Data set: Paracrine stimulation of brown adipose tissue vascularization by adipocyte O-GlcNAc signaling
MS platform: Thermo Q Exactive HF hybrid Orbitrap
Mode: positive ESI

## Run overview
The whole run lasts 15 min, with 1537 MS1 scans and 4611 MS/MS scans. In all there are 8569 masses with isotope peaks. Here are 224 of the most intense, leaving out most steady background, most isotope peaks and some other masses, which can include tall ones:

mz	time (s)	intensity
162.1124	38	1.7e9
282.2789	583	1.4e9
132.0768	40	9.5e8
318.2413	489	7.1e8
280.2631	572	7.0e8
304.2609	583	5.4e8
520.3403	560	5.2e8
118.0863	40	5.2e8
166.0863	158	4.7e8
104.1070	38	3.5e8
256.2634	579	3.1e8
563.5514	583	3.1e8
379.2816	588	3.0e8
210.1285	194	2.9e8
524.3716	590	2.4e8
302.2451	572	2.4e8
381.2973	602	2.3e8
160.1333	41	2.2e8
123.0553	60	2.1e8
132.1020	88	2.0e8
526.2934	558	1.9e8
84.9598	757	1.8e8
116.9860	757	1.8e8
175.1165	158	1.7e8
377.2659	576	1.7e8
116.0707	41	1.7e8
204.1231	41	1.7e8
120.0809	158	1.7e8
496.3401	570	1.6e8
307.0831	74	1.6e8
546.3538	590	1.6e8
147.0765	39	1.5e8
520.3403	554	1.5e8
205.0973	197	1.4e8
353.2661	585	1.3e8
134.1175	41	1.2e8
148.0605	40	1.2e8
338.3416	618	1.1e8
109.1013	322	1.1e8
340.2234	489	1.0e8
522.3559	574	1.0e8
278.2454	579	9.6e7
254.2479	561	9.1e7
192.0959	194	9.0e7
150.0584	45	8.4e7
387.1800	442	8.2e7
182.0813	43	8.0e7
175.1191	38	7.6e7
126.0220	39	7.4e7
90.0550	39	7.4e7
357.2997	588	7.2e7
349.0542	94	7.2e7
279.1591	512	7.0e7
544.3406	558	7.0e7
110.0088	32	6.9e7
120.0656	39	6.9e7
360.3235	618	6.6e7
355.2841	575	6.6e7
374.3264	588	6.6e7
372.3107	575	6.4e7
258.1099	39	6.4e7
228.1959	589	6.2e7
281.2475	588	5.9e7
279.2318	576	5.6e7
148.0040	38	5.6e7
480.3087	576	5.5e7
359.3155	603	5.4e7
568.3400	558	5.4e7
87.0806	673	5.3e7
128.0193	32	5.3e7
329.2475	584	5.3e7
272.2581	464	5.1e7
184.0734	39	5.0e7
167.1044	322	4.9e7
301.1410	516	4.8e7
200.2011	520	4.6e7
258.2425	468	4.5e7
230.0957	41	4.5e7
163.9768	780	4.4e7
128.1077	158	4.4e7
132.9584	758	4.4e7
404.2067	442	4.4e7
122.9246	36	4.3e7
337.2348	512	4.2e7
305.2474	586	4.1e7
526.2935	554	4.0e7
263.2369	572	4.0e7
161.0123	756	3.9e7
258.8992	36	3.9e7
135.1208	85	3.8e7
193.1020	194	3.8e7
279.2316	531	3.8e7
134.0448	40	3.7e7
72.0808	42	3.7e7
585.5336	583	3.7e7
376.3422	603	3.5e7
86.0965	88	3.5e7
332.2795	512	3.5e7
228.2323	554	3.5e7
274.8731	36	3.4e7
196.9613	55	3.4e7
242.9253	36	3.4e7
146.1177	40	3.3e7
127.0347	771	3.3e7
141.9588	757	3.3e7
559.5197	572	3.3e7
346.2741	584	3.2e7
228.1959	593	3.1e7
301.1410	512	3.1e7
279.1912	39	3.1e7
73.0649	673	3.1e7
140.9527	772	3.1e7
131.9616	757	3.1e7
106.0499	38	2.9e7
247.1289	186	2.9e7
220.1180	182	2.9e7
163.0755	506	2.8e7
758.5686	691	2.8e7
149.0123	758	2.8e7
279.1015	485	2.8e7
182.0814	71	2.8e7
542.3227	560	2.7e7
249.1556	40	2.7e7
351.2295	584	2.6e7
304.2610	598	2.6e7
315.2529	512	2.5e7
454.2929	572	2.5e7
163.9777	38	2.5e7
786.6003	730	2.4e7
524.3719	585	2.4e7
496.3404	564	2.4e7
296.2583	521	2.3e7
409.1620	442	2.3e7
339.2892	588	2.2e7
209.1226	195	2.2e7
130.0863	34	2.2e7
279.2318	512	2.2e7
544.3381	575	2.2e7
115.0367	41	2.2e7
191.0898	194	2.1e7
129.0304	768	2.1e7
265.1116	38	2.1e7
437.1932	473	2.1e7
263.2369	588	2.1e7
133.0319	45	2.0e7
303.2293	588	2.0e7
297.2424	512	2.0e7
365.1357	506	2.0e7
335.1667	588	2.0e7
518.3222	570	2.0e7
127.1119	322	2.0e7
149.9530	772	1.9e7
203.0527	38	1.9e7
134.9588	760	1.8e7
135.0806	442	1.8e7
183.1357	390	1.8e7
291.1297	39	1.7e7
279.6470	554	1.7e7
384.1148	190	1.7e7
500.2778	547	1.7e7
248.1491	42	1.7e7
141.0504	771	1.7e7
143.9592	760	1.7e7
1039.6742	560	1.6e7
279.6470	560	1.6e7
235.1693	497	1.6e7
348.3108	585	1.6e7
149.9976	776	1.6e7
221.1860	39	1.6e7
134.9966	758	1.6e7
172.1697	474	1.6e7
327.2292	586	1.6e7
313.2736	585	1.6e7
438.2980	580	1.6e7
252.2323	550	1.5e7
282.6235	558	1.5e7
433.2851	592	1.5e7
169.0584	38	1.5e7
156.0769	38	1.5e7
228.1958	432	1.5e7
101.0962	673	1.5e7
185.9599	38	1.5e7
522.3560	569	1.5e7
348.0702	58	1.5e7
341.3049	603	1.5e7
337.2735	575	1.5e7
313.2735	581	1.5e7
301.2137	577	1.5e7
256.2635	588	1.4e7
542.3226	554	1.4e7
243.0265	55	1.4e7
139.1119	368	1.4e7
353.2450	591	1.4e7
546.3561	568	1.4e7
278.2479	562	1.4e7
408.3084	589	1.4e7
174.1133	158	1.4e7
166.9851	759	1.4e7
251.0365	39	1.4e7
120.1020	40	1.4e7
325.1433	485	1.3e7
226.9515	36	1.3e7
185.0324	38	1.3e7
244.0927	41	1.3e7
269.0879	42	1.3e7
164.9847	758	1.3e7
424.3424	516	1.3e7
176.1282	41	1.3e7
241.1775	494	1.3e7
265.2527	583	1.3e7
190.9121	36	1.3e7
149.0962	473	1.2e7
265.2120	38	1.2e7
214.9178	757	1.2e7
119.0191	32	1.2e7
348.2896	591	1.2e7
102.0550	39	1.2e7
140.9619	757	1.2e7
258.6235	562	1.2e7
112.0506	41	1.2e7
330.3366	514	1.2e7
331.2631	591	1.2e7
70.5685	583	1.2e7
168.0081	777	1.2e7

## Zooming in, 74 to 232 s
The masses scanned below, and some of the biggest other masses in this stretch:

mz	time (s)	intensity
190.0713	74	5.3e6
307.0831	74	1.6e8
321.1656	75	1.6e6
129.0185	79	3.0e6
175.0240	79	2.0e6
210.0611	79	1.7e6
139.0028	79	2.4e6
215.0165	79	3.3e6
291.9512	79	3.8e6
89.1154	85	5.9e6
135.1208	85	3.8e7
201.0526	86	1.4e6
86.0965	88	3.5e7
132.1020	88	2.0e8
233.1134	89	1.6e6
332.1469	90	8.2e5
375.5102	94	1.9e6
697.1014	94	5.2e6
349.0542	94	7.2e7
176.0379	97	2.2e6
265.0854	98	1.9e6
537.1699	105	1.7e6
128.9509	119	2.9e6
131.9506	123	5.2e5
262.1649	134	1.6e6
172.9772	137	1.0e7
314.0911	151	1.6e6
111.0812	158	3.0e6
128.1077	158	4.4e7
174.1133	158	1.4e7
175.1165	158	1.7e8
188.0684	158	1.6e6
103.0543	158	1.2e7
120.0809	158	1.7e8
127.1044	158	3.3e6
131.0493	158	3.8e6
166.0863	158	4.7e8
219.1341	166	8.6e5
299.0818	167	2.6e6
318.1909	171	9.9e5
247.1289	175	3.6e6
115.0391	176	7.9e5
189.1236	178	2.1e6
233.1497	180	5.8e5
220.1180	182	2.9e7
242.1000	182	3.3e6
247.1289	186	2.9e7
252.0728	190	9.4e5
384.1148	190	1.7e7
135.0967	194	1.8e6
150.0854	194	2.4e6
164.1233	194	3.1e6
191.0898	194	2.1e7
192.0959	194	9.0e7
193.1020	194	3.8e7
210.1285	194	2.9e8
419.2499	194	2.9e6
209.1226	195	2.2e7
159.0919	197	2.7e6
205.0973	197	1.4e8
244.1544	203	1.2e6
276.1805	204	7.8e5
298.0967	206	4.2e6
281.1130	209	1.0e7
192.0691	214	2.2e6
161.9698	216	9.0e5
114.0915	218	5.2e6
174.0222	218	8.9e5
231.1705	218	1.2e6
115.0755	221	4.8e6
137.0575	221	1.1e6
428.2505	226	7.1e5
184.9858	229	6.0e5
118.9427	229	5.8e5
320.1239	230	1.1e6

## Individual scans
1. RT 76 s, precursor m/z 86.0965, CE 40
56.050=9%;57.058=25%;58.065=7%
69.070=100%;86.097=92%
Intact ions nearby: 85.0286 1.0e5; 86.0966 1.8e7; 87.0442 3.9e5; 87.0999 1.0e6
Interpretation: Composition C5H12N+; not identified further. Possibly formed in the source.
Peaks:
- 56.050 C3H6N+ loss of C2H6
- 58.065 C3H8N+ loss of C2H4
- 69.070 C5H9+ loss of NH3
- 86.097 C5H12N+ (precursor)

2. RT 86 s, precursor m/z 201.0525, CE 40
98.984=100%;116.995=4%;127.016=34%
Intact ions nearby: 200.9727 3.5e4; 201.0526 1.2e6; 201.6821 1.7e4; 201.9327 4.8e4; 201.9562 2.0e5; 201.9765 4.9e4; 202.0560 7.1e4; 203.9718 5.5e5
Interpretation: Likely formula C5H13O6P ([M+H]+, ion C5H14O6P+).
Peaks:
- 98.984 H4O4P+
- 127.016 C2H8O4P+ loss of C3H6O2
Candidates for C5H13O6P [M+H]+, with the chance of each:
- 2,3-dihydroxypropyl ethyl hydrogen phosphate, CCOP(=O)(O)OCC(O)CO: 39%
- 1,3-dihydroxypropan-2-yl ethyl hydrogen phosphate, CCOP(=O)(O)OC(CO)CO: 19%
- something else: 42%

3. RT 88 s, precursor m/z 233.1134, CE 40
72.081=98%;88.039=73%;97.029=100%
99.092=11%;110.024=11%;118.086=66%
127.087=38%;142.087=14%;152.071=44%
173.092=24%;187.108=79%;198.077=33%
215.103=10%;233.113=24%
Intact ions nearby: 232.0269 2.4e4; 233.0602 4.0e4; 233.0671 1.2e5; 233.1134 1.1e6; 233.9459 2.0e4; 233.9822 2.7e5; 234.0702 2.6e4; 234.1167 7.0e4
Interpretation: Level 3: related to the [M+H]+ ion of aspartylleucine, CC(C)CC(NC(=O)C(N)CC(=O)O)C(=O)O, with -CH2 (-14.0157 Da). (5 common, 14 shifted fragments) So [M+H]+ of C9H16N2O5. The formula is firmer than the structure.
Peaks:
- 72.081 C4H10N+
- 88.039 C3H6NO2+
- 99.092 C5H11N2+
- 110.024 C5H4NO2+
- 118.086 C5H12NO2+
- 127.087 C6H11N2O+
- 142.087 C7H12NO2+ loss of C2H5NO3
- 152.071 C8H10NO2+
- 173.092 C7H13N2O3+ loss of C2H4O2
- 187.108 C8H15N2O3+ loss of CH2O2
- 198.077 C9H12NO4+ loss of H2O + NH3
- 215.103 C9H15N2O4+ loss of H2O
- 233.113 C9H17N2O5+ (precursor)

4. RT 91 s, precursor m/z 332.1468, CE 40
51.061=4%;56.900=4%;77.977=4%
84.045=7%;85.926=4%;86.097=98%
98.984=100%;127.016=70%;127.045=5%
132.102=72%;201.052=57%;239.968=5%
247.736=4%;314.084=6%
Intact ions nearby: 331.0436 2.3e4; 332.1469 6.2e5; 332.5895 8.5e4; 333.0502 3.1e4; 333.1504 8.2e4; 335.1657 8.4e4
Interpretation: Formula candidates: C11H27NO8P+, score 0.38; C16H23NNaO5+, score 0.14.

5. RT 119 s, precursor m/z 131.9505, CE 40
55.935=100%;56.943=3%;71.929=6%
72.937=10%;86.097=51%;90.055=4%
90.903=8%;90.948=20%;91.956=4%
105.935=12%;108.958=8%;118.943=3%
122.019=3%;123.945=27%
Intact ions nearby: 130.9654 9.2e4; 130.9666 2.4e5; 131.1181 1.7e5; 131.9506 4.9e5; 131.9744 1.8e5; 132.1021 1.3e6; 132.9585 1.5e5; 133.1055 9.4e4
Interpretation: Reads as inorganic or metal-containing ion. The spectrum may be mixed.

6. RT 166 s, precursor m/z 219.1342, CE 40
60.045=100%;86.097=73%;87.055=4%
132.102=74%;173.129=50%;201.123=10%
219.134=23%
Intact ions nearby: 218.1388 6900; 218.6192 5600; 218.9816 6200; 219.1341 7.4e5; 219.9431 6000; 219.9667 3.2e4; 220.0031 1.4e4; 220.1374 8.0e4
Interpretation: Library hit: Serylleucine; C9H18N2O4; [M+H]+; CC(C)CC(NC(=O)C(N)CO)C(=O)O. No standard was run, so an isomer is possible. (Organic acids and derivatives > Carboxylic acids and derivatives).
Peaks:
- 60.045 C2H6NO+
- 86.097 C5H12N+
- 87.055 C3H7N2O+
- 132.102 C6H14NO2+ loss of C3H5NO2
- 173.129 C8H17N2O2+ loss of CH2O2
- 201.123 C9H17N2O3+ loss of H2O
- 219.134 C9H19N2O4+ (precursor)

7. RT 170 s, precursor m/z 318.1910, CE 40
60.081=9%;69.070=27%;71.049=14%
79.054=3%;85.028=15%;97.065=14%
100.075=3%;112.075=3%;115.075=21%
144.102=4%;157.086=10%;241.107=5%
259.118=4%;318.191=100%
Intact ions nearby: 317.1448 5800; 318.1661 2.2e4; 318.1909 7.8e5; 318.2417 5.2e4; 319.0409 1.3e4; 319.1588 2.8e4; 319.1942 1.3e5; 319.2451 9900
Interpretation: Lipid: CAR 8:1;O2 (C15H27NO6, [M+H]+).
Peaks:
- 60.081 C3H10N+
- 69.070 C5H9+
- 71.049 C4H7O+
- 79.054 C6H7+
- 85.028 C4H5O2+
- 97.065 C6H9O+
- 100.075 C5H10NO+
- 115.075 C6H11O2+
- 144.102 C7H14NO2+
- 157.086 C8H13O3+
- 241.107 C12H17O5+
- 259.118 C12H19O6+ loss of C3H9N
- 318.191 C15H28NO6+ (precursor)

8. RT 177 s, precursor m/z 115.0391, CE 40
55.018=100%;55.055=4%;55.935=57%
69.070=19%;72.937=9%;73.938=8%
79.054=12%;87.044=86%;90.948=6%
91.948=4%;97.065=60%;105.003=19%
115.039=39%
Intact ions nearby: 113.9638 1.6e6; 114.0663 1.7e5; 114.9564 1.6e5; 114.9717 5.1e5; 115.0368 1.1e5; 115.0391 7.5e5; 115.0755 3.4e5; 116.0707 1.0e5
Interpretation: Composition C5H7O3+; not identified further. Possibly formed in the source.
Peaks:
- 55.018 C3H3O+ loss of C2H4O2
- 87.044 C4H7O2+ loss of CO
- 115.039 C5H7O3+ (precursor)

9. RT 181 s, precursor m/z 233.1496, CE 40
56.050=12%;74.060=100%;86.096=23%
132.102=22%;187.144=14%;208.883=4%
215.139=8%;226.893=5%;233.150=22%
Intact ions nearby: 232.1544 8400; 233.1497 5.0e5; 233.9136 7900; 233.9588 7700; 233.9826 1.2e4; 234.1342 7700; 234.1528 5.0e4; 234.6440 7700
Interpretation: Likely formula C10H20N2O4 ([M+H]+, ion C10H21N2O4+). Likely class: Carboxylic acids and derivatives.
Peaks:
- 56.050 C3H6N+
- 74.060 C3H8NO+
- 86.096 C5H12N+
- 132.102 C6H14NO2+
- 187.144 C9H19N2O2+ loss of CH2O2
- 215.139 C10H19N2O3+ loss of H2O
- 233.150 C10H21N2O4+ (precursor)

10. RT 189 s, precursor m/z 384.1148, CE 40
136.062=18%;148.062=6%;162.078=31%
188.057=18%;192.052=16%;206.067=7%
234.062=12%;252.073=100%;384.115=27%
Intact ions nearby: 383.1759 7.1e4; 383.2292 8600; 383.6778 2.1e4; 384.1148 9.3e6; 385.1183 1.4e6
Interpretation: Neutral formula C14H17N5O8 ([M+H]+); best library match S-N6-succinyladenosine, SMILES O=C(O)CC(Nc1ncnc2c1ncn2C1OC(CO)C(O)C1O)C(=O)O. (Purine nucleosides).
Peaks:
- 136.062 C5H6N5+ protonated adenine
- 148.062 C6H6N5+
- 162.078 C7H8N5+
- 188.057 C8H6N5O+
- 192.052 C7H6N5O2+
- 206.067 C8H8N5O2+
- 234.062 C9H8N5O3+
- 252.073 C9H10N5O4+ from *n1cnc2c(NC(CC(=O)O)C(=O)O)ncnc21
- 384.115 C14H18N5O8+ (precursor)

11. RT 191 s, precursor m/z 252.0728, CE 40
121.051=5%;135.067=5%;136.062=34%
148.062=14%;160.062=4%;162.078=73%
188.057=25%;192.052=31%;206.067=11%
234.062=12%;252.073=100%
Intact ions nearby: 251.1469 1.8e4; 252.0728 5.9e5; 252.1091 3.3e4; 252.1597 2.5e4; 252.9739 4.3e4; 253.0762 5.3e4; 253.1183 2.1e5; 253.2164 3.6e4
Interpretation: Elutes with scan 10, whose fragments include this mass, so it may be a piece formed before the scan. Without that clue: Composition C9H10N5O4+; not identified further. Likely class: Carboxylic acids and derivatives.
Peaks:
- 121.051 C5H5N4+
- 135.067 C6H7N4+
- 136.062 C5H6N5+
- 148.062 C6H6N5+
- 160.062 C7H6N5+ loss of C2H4O4
- 162.078 C7H8N5+ loss of C2H2O4
- 188.057 C8H6N5O+ loss of CH2O2 + H2O
- 192.052 C7H6N5O2+ loss of C2H4O2
- 206.067 C8H8N5O2+ loss of CH2O2
- 234.062 C9H8N5O3+ loss of H2O
- 252.073 C9H10N5O4+ (precursor)

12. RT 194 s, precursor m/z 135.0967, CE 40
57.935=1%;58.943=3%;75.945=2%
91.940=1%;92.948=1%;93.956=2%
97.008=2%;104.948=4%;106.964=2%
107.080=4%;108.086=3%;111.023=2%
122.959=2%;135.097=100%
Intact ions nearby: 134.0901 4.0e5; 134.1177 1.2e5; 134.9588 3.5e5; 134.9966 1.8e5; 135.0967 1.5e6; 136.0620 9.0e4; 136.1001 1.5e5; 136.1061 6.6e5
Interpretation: Losses from the precursor: HCN to 108.086.

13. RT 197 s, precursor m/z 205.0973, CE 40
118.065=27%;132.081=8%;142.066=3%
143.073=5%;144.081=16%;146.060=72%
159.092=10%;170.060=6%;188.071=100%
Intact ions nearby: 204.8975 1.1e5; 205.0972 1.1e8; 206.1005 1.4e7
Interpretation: Tryptophan, C11H12N2O2, [M+H]+, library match (level 2). SMILES NC(Cc1c[nH]c2ccccc12)C(=O)O Ambiguous: O=C(O)CNCc1c[nH]c2ccccc12 fits too. (Indoles and derivatives).
Peaks:
- 118.065 C8H8N+ loss of C3H5NO2
- 132.081 C9H10N+ loss of C2H3NO2
- 142.066 C10H8N+ loss of CH5NO2
- 144.081 C10H10N+ loss of CH3NO2
- 146.060 C9H8NO+ loss of C2H5NO
- 159.092 C10H11N2+ loss of CH2O2
- 170.060 C11H8NO+ loss of H2O + NH3
- 188.071 C11H10NO2+ loss of NH3

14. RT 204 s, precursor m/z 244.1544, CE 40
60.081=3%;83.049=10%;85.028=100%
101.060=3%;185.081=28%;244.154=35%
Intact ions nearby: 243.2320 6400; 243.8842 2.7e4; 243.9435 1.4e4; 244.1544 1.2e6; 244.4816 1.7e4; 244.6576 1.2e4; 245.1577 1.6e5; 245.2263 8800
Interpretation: CAR 5:1, C12H22NO4, [M]+ (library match). (acylcarnitine).
Peaks:
- 60.081 C3H10N+
- 83.049 C5H7O+
- 85.028 C4H5O2+
- 101.060 C5H9O2+
- 185.081 C9H13O4+ loss of C3H9N
- 244.154 C12H22NO4+ (precursor)

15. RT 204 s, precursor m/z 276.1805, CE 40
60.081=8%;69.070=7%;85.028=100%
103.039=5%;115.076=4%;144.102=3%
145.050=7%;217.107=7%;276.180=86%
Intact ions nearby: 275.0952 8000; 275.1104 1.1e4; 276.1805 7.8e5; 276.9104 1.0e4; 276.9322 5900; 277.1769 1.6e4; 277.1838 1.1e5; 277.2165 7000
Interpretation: Fragments are those of a acylcarnitine. Mass fits CAR 6:0;O, C13H25NO5, as [M+H]+.
Peaks:
- 60.081 C3H10N+
- 69.070 C5H9+
- 85.028 C4H5O2+
- 103.039 C4H7O3+
- 145.050 C6H9O4+
- 217.107 C10H17O5+ loss of C3H9N
- 276.180 C13H26NO5+ (precursor)

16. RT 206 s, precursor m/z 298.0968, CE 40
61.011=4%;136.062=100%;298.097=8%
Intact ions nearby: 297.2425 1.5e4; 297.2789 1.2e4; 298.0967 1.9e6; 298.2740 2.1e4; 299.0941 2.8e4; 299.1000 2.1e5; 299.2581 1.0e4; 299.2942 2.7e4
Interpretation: [M+H]+, C11H15N5O3S, Nc1ncnc2c1ncn2C1OC(CSC)C(O)C1O, 5'-methylthioadenosine [level 2]. Class: Nucleosides, nucleotides, and analogues / 5-deoxyribonucleosides.
Peaks:
- 61.011 C2H5S+
- 136.062 C5H6N5+ protonated adenine
- 298.097 C11H16N5O3S+ (precursor)

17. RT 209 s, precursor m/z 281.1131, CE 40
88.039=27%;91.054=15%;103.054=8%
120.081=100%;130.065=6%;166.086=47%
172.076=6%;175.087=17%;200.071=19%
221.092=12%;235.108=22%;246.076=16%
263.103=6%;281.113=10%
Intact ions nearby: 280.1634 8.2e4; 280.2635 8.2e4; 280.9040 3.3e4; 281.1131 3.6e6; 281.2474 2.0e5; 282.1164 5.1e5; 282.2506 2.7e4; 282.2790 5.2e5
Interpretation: Level 2: Asp-Phe | C13H16N2O5 | [M+H]+ | NC(CC(=O)O)C(=O)NC(Cc1ccccc1)C(=O)O. (Organic acids and derivatives / Carboxylic acids and derivatives).
Peaks:
- 88.039 C3H6NO2+
- 91.054 C7H7+ benzyl/tropylium
- 103.054 C8H7+
- 120.081 C8H10N+ phenylalanine immonium
- 130.065 C9H8N+
- 166.086 C9H12NO2+ from *NC(Cc1ccccc1)C(=O)O
- 172.076 C11H10NO+
- 175.087 C10H11N2O+
- 200.071 C12H10NO2+
- 221.092 C11H13N2O3+ from *C(N)C(=O)NC(Cc1ccccc1)C(=O)O
- 235.108 C12H15N2O3+ loss of CH2O2
- 246.076 C13H12NO4+ loss of H2O + NH3
- 263.103 C13H15N2O4+ loss of H2O
- 281.113 C13H17N2O5+ (precursor)

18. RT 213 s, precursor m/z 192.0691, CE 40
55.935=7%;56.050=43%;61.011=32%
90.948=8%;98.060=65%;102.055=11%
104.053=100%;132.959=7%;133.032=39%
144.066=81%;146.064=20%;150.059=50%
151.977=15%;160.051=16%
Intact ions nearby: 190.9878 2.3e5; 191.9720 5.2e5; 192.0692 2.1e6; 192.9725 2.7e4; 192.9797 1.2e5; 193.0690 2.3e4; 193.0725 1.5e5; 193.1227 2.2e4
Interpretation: Putatively N-acetyl-dl-methionine (C7H13NO3S, [M+H]+): CSCCC(NC(C)=O)C(=O)O Ambiguous: CCCC(=O)NC(CS)C(=O)O fits too. Compound class: Organic acids and derivatives / Carboxylic acids and derivatives.
Peaks:
- 56.050 C3H6N+
- 61.011 C2H5S+
- 98.060 C5H8NO+ loss of C2H6O2S
- 102.055 C4H8NO2+ loss of C3H6OS
- 104.053 C4H10NS+ loss of C3H4O3
- 133.032 C5H9O2S+ loss of C2H5NO
- 144.066 C6H10NO3+ loss of CH4S
- 146.064 C6H12NOS+ loss of CH2O2
- 150.059 C5H12NO2S+ loss of C2H2O

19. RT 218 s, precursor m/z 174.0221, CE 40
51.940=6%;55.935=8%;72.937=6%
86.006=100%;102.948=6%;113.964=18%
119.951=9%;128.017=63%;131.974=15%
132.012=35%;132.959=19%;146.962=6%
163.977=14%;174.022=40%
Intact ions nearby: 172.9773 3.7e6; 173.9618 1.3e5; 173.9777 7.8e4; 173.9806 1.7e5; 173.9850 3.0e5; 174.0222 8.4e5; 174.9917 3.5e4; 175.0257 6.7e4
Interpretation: Composition C6H8NO3S+; not identified further.
Peaks:
- 86.006 C3H4NS+ loss of C3H4O3
- 113.964 C3NO2S+ loss of C3H8O
- 128.017 C5H6NOS+ loss of CH2O2
- 131.974 C3H2NO3S+ loss of C3H6
- 132.012 C4H6NO2S+ loss of C2H2O
- 174.022 C6H8NO3S+ (precursor)
Candidates for C6H7NO3S [M+H]+, with the chance of each:
- CC(=O)C1=NC(C(=O)O)CS1 (in silico): 13%
- 7-oxo-4-thia-1-azabicyclo[3.2.0]heptane-2-carboxylic acid, O=C(O)C1CSC2CC(=O)N21: 9%
- 7-oxo-3-thia-1-azabicyclo[3.2.0]heptane-2-carboxylic acid, O=C(O)C1SCC2CC(=O)N21: 6%
- something else: 72%

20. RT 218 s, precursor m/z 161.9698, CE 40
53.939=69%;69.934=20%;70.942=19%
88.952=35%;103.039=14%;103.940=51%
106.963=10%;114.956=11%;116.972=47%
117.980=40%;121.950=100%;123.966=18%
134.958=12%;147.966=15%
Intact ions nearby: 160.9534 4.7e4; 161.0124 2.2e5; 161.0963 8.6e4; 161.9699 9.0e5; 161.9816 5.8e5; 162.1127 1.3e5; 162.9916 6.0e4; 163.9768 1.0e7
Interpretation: Reads as inorganic or metal-containing ion.

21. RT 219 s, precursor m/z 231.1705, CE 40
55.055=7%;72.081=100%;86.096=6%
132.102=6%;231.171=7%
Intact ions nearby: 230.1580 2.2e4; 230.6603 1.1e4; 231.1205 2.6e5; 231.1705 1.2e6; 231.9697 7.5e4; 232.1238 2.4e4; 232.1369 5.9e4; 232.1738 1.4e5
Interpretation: Likely formula C11H22N2O3 ([M+H]+, ion C11H23N2O3+). Likely class: Carboxylic acids and derivatives.
Peaks:
- 55.055 C4H7+
- 72.081 C4H10N+
- 86.096 C5H12N+
- 132.102 C6H14NO2+ loss of C5H9NO
- 231.171 C11H23N2O3+ (precursor)
Candidates for C11H22N2O3 [M+H]+, with the chance of each:
- Valylleucine, CC(C)CC(NC(=O)C(N)C(C)C)C(=O)O: 8%
- ValylIsoleucine, CCC(C)C(NC(=O)C(N)C(C)C)C(=O)O: 5%
- something else: 87%

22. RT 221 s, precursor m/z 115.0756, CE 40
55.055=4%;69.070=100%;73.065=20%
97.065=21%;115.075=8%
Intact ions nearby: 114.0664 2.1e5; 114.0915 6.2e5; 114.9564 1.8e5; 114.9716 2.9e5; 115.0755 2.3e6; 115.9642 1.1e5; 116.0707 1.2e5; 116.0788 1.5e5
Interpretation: Likely formula C6H10O2 ([M+H]+, ion C6H11O2+). Likely class: Lactones.
Peaks:
- 69.070 C5H9+ loss of CH2O2
- 73.065 C4H9O+ loss of C2H2O
- 97.065 C6H9O+ loss of H2O
- 115.075 C6H11O2+ (precursor)

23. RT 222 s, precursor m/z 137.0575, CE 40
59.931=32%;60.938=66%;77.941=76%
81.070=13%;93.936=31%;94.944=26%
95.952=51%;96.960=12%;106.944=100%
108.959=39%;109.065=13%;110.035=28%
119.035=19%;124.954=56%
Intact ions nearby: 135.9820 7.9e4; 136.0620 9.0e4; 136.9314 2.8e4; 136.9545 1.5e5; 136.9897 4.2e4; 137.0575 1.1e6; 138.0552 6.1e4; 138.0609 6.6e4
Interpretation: Elutes with scan 22, and together they fit one molecule, C6H10O2, as [M+H]+ there and [M+Na]+ here. The ion is then C6H10NaO2+.

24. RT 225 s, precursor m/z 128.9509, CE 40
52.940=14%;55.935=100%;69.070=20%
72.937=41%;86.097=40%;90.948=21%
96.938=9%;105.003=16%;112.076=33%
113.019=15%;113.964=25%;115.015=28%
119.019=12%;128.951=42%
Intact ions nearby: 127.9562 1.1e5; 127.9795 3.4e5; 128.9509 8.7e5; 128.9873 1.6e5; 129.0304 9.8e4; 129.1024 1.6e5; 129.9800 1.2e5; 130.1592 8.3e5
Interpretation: Reads as inorganic or metal-containing ion.

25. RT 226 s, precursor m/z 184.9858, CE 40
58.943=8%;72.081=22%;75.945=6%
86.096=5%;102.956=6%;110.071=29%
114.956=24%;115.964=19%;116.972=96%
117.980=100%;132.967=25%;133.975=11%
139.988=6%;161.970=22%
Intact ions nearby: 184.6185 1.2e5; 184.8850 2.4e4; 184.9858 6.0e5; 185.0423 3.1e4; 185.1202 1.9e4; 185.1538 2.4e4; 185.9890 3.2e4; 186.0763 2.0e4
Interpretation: Reads as inorganic or metal-containing ion.

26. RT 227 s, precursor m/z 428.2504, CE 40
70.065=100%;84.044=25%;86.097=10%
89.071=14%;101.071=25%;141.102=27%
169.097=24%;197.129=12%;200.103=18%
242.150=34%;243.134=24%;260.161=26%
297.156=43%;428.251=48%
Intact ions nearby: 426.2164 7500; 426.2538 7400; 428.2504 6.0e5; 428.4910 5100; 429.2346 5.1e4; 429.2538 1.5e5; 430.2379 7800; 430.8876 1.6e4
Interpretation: Likely formula C19H33N5O6 ([M+H]+, ion C19H34N5O6+). Likely class: Polypeptides.
Peaks:
- 70.065 C4H8N+
- 84.044 C4H6NO+
- 86.097 C5H12N+
- 89.071 C3H9N2O+
- 101.071 C4H9N2O+
- 141.102 C7H13N2O+
- 169.097 C8H13N2O2+
- 197.129 C10H17N2O2+
- 200.103 C8H14N3O3+
- 242.150 C11H20N3O3+
- 243.134 C11H19N2O4+
- 260.161 C11H22N3O4+
- 297.156 C13H21N4O4+
- 428.251 C19H34N5O6+ (precursor)
Candidates for C19H33N5O6 [M+H]+, with the chance of each:
- CC(C)CC(NC(=O)C(CCC(N)=O)NC(=O)C(C)NC(=O)C1CCCN1)C(=O)O (in silico): 14%
- CCC(C)C(NC(=O)C(CCC(N)=O)NC(=O)C(C)NC(=O)C1CCCN1)C(=O)O (in silico): 9%
- something else: 77%

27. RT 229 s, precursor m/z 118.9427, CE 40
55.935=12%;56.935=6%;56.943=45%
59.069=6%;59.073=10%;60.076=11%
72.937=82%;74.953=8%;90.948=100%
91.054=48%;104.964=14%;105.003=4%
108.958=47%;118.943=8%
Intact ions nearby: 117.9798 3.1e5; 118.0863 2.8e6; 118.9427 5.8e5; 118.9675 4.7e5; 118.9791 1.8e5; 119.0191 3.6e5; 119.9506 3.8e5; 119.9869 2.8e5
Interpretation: Reads as inorganic or metal-containing ion. The spectrum may be mixed.

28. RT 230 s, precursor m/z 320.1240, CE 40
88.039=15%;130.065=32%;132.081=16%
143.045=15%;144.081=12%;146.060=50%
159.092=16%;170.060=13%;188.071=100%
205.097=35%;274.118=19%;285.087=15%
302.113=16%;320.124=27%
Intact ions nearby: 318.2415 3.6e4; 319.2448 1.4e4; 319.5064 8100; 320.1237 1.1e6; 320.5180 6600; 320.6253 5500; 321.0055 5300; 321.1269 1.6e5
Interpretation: [M+H]+ of C15H17N3O5; a weak lead is aspartyltryptophan, NC(CC(=O)O)C(=O)NC(Cc1c[nH]c2ccccc12)C(=O)O or something close to it. Likely class: Carboxylic acids and derivatives.
Peaks:
- 88.039 C3H6NO2+
- 130.065 C9H8N+
- 132.081 C9H10N+
- 143.045 C5H7N2O3+
- 144.081 C10H10N+
- 146.060 C9H8NO+
- 159.092 C10H11N2+
- 170.060 C11H8NO+
- 188.071 C11H10NO2+
- 205.097 C11H13N2O2+
- 274.118 C14H16N3O3+ loss of CH2O2
- 285.087 C15H13N2O4+ loss of H2O + NH3
- 302.113 C15H16N3O4+ loss of H2O
- 320.124 C15H18N3O5+ (precursor)

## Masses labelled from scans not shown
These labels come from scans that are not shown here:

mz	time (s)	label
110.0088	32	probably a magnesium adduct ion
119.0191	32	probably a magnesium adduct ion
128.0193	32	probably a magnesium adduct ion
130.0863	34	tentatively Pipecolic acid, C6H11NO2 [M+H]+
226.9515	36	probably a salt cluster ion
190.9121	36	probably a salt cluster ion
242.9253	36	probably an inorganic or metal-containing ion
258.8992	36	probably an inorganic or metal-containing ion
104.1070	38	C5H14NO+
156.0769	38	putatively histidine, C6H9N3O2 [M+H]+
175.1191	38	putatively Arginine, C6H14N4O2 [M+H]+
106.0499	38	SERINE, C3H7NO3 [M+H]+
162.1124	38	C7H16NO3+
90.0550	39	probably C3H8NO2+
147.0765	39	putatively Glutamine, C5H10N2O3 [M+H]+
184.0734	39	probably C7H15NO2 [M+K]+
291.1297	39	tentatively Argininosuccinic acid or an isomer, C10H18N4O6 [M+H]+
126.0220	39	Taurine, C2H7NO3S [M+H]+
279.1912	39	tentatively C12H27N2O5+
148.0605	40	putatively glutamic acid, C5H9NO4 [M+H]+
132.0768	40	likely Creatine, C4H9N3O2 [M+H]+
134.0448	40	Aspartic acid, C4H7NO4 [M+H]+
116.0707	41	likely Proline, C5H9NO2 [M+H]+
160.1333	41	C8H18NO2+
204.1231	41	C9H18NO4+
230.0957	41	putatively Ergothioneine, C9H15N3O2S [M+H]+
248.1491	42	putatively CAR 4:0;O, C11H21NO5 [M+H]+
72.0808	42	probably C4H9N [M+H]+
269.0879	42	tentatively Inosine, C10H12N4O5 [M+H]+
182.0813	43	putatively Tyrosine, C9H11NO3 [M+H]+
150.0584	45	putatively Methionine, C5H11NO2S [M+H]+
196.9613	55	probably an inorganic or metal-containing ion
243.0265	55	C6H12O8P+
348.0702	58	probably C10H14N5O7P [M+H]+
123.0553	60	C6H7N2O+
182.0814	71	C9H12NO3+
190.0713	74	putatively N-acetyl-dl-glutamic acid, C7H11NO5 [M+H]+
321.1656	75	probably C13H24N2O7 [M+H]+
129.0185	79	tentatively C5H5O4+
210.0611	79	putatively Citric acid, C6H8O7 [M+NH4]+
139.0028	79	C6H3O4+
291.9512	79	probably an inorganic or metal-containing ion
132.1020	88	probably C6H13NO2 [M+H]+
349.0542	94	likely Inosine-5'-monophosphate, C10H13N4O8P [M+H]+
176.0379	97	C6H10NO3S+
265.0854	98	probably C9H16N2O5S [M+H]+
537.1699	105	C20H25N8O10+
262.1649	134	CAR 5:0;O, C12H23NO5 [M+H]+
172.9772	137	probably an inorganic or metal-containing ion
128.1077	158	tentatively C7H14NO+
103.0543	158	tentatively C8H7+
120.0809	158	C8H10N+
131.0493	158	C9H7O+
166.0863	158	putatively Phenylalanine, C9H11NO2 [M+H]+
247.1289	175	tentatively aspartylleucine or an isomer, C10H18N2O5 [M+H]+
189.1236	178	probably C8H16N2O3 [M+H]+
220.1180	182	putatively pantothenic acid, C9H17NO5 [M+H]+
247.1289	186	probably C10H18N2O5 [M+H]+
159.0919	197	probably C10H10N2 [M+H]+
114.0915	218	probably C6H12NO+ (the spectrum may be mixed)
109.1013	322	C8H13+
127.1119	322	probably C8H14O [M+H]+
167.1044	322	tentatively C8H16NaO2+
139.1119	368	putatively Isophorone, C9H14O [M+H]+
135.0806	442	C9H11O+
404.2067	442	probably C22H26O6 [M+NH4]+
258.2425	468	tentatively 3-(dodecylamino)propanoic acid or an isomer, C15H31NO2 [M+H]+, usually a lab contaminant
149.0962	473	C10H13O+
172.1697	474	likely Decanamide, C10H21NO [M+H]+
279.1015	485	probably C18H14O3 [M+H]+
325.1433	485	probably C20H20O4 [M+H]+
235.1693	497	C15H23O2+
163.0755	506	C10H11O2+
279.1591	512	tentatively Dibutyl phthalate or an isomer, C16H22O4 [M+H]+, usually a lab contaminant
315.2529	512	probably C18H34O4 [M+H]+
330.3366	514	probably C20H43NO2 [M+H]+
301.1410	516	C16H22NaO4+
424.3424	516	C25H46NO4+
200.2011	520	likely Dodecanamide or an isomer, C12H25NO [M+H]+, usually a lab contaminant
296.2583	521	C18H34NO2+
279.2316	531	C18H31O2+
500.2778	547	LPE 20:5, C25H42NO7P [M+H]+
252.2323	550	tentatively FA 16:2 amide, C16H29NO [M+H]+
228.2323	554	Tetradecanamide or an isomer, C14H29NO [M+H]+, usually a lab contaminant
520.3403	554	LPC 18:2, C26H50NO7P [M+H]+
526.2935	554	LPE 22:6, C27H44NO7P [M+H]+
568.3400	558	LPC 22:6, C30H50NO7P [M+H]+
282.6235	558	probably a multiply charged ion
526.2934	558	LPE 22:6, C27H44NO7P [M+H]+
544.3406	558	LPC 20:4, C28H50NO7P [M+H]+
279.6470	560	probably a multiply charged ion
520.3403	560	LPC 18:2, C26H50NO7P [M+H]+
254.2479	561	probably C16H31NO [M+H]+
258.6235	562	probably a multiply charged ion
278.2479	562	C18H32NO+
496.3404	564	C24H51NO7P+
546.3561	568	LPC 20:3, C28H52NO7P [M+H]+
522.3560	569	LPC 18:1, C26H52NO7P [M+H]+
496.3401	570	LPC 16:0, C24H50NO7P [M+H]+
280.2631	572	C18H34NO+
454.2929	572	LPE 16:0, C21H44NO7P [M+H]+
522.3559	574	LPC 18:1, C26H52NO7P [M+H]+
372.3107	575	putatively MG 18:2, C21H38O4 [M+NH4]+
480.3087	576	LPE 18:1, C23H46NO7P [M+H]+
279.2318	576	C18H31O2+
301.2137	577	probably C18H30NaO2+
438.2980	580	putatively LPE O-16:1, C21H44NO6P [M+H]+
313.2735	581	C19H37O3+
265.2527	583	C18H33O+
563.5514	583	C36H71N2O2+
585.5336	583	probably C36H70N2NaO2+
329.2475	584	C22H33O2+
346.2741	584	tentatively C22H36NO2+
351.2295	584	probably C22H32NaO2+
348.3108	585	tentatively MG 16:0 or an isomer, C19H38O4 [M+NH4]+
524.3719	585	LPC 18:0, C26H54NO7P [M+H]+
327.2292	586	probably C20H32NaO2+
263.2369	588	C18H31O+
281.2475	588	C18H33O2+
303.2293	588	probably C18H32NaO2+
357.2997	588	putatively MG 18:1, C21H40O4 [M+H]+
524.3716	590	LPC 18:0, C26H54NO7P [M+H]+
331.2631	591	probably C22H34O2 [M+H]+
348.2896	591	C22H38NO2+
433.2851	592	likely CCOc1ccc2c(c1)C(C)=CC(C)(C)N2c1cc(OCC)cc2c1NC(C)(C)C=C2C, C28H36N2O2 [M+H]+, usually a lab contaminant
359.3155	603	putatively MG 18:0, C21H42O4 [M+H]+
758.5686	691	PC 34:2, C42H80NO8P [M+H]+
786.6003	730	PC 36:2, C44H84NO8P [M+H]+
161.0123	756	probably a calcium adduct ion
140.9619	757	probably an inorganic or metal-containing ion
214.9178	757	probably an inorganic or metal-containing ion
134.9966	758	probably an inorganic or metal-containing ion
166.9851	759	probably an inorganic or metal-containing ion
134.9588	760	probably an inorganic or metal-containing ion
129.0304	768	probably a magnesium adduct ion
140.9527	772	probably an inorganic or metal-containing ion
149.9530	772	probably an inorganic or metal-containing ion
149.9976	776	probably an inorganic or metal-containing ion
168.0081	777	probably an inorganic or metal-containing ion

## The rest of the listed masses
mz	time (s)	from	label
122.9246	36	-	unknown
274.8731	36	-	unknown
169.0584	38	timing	probably [M+Na]+ of the molecule that gives 147.0765 (putatively Glutamine)
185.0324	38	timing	probably [M+K]+ of the molecule that gives 147.0765 (putatively Glutamine)
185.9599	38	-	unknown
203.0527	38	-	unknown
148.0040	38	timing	probably [M+Na]+ of the molecule that gives 126.0220 (Taurine)
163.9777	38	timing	probably [M+K]+ of the molecule that gives 126.0220 (Taurine)
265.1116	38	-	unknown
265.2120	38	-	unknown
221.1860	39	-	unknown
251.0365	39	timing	probably [2M+H]+ of the molecule that gives 126.0220 (Taurine)
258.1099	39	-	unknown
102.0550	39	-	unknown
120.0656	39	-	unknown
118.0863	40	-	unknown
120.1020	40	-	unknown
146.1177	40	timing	probably [M+H]+ of the molecule that gives 184.0734 (C7H15NO2)
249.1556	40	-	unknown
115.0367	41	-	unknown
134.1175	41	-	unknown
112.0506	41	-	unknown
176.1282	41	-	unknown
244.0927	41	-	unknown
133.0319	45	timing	probably [M+H-NH3]+ of the molecule that gives 150.0584 (putatively Methionine)
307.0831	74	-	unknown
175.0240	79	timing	probably [M+H-H2O]+ of the molecule that gives 210.0611 (putatively Citric acid)
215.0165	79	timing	probably [M+Na]+ of the molecule that gives 210.0611 (putatively Citric acid)
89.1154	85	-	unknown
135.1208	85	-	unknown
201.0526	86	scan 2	probably C5H13O6P [M+H]+
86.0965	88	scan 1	C5H12N+
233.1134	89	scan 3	probably C9H16N2O5 [M+H]+
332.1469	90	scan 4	unknown
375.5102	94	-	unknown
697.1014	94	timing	probably [2M+H]+ of the molecule that gives 349.0542 (likely Inosine-5'-monophosphate)
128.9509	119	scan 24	probably an inorganic or metal-containing ion
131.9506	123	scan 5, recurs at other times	probably an inorganic or metal-containing ion (perhaps background, or a peak's tail)
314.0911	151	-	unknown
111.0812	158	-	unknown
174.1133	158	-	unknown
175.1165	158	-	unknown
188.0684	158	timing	probably [M+Na]+ of the molecule that gives 166.0863 (putatively Phenylalanine)
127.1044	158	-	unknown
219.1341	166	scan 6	putatively Serylleucine or an isomer, C9H18N2O4 [M+H]+
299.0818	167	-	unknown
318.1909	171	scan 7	CAR 8:1;O2, C15H27NO6 [M+H]+
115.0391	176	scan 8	C5H7O3+
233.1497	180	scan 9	probably C10H20N2O4 [M+H]+
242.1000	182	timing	probably [M+Na]+ of the molecule that gives 220.1180 (putatively pantothenic acid)
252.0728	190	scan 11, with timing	C9H10N5O4+, probably an in-source fragment of the molecule that gives 384.1148 (putatively S-N6-succinyladenosine)
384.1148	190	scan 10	putatively S-N6-succinyladenosine, C14H17N5O8 [M+H]+
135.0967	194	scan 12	unknown
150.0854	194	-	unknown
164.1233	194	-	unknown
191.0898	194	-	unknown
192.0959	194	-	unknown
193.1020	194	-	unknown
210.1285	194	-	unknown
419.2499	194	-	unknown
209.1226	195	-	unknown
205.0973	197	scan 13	putatively Tryptophan or an isomer, C11H12N2O2 [M+H]+
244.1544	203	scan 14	putatively CAR 5:1, C12H22NO4 [M]+
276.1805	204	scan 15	CAR 6:0;O, C13H25NO5 [M+H]+
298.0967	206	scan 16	putatively 5'-methylthioadenosine, C11H15N5O3S [M+H]+
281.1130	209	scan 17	putatively Asp-Phe, C13H16N2O5 [M+H]+
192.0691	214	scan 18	putatively N-acetyl-dl-methionine or an isomer, C7H13NO3S [M+H]+
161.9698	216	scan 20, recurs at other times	probably an inorganic or metal-containing ion (perhaps background, or a peak's tail)
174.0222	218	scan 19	C6H8NO3S+
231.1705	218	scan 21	probably C11H22N2O3 [M+H]+
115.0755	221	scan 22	probably C6H10O2 [M+H]+
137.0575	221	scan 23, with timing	probably [M+Na]+ of the molecule that gives 115.0755 (C6H10O2)
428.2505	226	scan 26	probably C19H33N5O6 [M+H]+
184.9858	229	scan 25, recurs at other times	probably an inorganic or metal-containing ion (perhaps background, or a peak's tail)
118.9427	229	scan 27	probably an inorganic or metal-containing ion
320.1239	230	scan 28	tentatively aspartyltryptophan or an isomer, C15H17N3O5 [M+H]+
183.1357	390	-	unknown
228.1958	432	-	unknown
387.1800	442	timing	probably [M+H]+ of the molecule that gives 404.2067 (C22H26O6)
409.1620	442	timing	probably [M+Na]+ of the molecule that gives 404.2067 (C22H26O6)
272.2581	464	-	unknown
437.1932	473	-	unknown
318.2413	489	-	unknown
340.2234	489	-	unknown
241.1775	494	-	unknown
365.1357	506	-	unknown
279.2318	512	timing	probably [M+H-2H2O]+ of the molecule that gives 315.2529 (C18H34O4)
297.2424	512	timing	probably [M+H-H2O]+ of the molecule that gives 315.2529 (C18H34O4)
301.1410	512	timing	probably [M+Na]+ of the molecule that gives 279.1591 (tentatively Dibutyl phthalate or an isomer), usually a lab contaminant
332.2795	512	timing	probably [M+NH4]+ of the molecule that gives 315.2529 (C18H34O4)
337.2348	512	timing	probably [M+Na]+ of the molecule that gives 315.2529 (C18H34O4)
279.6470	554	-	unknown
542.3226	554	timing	probably [M+Na]+ of the molecule that gives 520.3403 (LPC 18:2)
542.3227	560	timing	probably [M+Na]+ of the molecule that gives 520.3403 (LPC 18:2)
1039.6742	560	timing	probably [2M+H]+ of the molecule that gives 520.3403 (LPC 18:2)
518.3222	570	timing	probably [M+Na]+ of the molecule that gives 496.3401 (LPC 16:0)
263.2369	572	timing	probably [M+H-NH3]+ of the molecule that gives 280.2631 (C18H33NO)
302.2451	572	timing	probably [M+Na]+ of the molecule that gives 280.2631 (C18H33NO)
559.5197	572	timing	probably [2M+H]+ of the molecule that gives 280.2631 (C18H33NO)
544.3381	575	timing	probably [M+Na]+ of the molecule that gives 522.3559 (LPC 18:1)
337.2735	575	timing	probably [M+H-H2O]+ of the molecule that gives 372.3107 (putatively MG 18:2)
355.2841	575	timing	probably [M+H]+ of the molecule that gives 372.3107 (putatively MG 18:2)
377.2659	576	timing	probably [M+Na]+ of the molecule that gives 372.3107 (putatively MG 18:2)
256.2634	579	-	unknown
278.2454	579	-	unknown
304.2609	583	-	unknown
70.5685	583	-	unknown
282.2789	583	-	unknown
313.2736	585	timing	probably [M+H-H2O]+ of the molecule that gives 348.3108 (tentatively MG 16:0 or an isomer)
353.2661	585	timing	probably [M+Na]+ of the molecule that gives 348.3108 (tentatively MG 16:0 or an isomer)
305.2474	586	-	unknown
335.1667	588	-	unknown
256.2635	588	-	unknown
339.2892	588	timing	probably [M+H-H2O]+ of the molecule that gives 357.2997 (putatively MG 18:1)
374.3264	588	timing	probably [M+NH4]+ of the molecule that gives 357.2997 (putatively MG 18:1)
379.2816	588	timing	probably [M+Na]+ of the molecule that gives 357.2997 (putatively MG 18:1)
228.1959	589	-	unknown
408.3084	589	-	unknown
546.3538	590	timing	probably [M+Na]+ of the molecule that gives 524.3716 (LPC 18:0)
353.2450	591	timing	probably [M+Na]+ of the molecule that gives 331.2631 (C22H34O2)
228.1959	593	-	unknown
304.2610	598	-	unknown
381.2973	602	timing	probably [M+Na]+ of the molecule that gives 359.3155 (putatively MG 18:0)
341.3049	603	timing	probably [M+H-H2O]+ of the molecule that gives 359.3155 (putatively MG 18:0)
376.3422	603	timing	probably [M+NH4]+ of the molecule that gives 359.3155 (putatively MG 18:0)
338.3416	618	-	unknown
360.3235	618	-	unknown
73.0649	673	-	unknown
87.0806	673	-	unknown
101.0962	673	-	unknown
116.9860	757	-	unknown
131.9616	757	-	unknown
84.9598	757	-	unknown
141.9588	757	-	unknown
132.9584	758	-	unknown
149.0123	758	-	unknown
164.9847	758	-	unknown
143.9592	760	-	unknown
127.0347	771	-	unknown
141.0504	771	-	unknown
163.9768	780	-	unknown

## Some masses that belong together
- At 39 s, 3 masses probably come from one molecule, putatively Glutamine (C5H10N2O3): 147.0765 [M+H]+, 169.0584 [M+Na]+ and 185.0324 [M+K]+.
- At 39 s, 2 masses probably come from one molecule, C7H15NO2: 184.0734 [M+K]+ and 146.1177 [M+H]+.
- At 39 s, 4 masses probably come from one molecule, Taurine (C2H7NO3S): 126.0220 [M+H]+, 148.0040 [M+Na]+, 163.9777 [M+K]+ and 251.0365 [2M+H]+.
- At 45 s, 2 masses probably come from one molecule, putatively Methionine (C5H11NO2S): 150.0584 [M+H]+ and 133.0319 [M+H-NH3]+.
- At 79 s, 3 masses probably come from one molecule, putatively Citric acid (C6H8O7): 210.0611 [M+NH4]+, 215.0165 [M+Na]+ and 175.0240 [M+H-H2O]+.
- At 94 s, 2 masses probably come from one molecule, likely Inosine-5'-monophosphate (C10H13N4O8P): 349.0542 [M+H]+ and 697.1014 [2M+H]+.
- At 158 s, 2 masses probably come from one molecule, putatively Phenylalanine (C9H11NO2): 166.0863 [M+H]+ and 188.0684 [M+Na]+.
- At 182 s, 2 masses probably come from one molecule, putatively pantothenic acid (C9H17NO5): 220.1180 [M+H]+ and 242.1000 [M+Na]+.
- At 190 s, 2 masses probably come from one molecule, putatively S-N6-succinyladenosine (C14H17N5O8): 384.1148 [M+H]+ and 252.0728 fragment.
- At 221 s, 2 masses probably come from one molecule, C6H10O2: 115.0755 [M+H]+ and 137.0575 [M+Na]+.
- At 442 s, 3 masses probably come from one molecule, C22H26O6: 404.2067 [M+NH4]+, 387.1800 [M+H]+ and 409.1620 [M+Na]+.
- At 512 s, 2 masses probably come from one molecule, tentatively Dibutyl phthalate or an isomer (C16H22O4), usually a lab contaminant: 279.1591 [M+H]+ and 301.1410 [M+Na]+.
- At 512 s, 5 masses probably come from one molecule, C18H34O4: 315.2529 [M+H]+, 337.2348 [M+Na]+, 332.2795 [M+NH4]+, 297.2424 [M+H-H2O]+ and 279.2318 [M+H-2H2O]+.
- At 554 s, 2 masses probably come from one molecule, LPC 18:2 (C26H50NO7P): 520.3403 [M+H]+ and 542.3226 [M+Na]+.
- At 560 s, 3 masses probably come from one molecule, LPC 18:2 (C26H50NO7P): 520.3403 [M+H]+, 542.3227 [M+Na]+ and 1039.6742 [2M+H]+.
- At 570 s, 2 masses probably come from one molecule, LPC 16:0 (C24H50NO7P): 496.3401 [M+H]+ and 518.3222 [M+Na]+.
- At 572 s, 4 masses probably come from one molecule, C18H33NO: 280.2631 [M+H]+, 302.2451 [M+Na]+, 559.5197 [2M+H]+ and 263.2369 [M+H-NH3]+.
- At 574 s, 2 masses probably come from one molecule, LPC 18:1 (C26H52NO7P): 522.3559 [M+H]+ and 544.3381 [M+Na]+.
- At 575 s, 4 masses probably come from one molecule, putatively MG 18:2 (C21H38O4): 372.3107 [M+NH4]+, 355.2841 [M+H]+, 377.2659 [M+Na]+ and 337.2735 [M+H-H2O]+.
- At 585 s, 3 masses probably come from one molecule, tentatively MG 16:0 or an isomer (C19H38O4): 348.3108 [M+NH4]+, 353.2661 [M+Na]+ and 313.2736 [M+H-H2O]+.
- At 588 s, 4 masses probably come from one molecule, putatively MG 18:1 (C21H40O4): 357.2997 [M+H]+, 379.2816 [M+Na]+, 374.3264 [M+NH4]+ and 339.2892 [M+H-H2O]+.
- At 590 s, 2 masses probably come from one molecule, LPC 18:0 (C26H54NO7P): 524.3716 [M+H]+ and 546.3538 [M+Na]+.
- At 591 s, 2 masses probably come from one molecule, C22H34O2: 331.2631 [M+H]+ and 353.2450 [M+Na]+.
- At 603 s, 4 masses probably come from one molecule, putatively MG 18:0 (C21H42O4): 359.3155 [M+H]+, 381.2973 [M+Na]+, 376.3422 [M+NH4]+ and 341.3049 [M+H-H2O]+.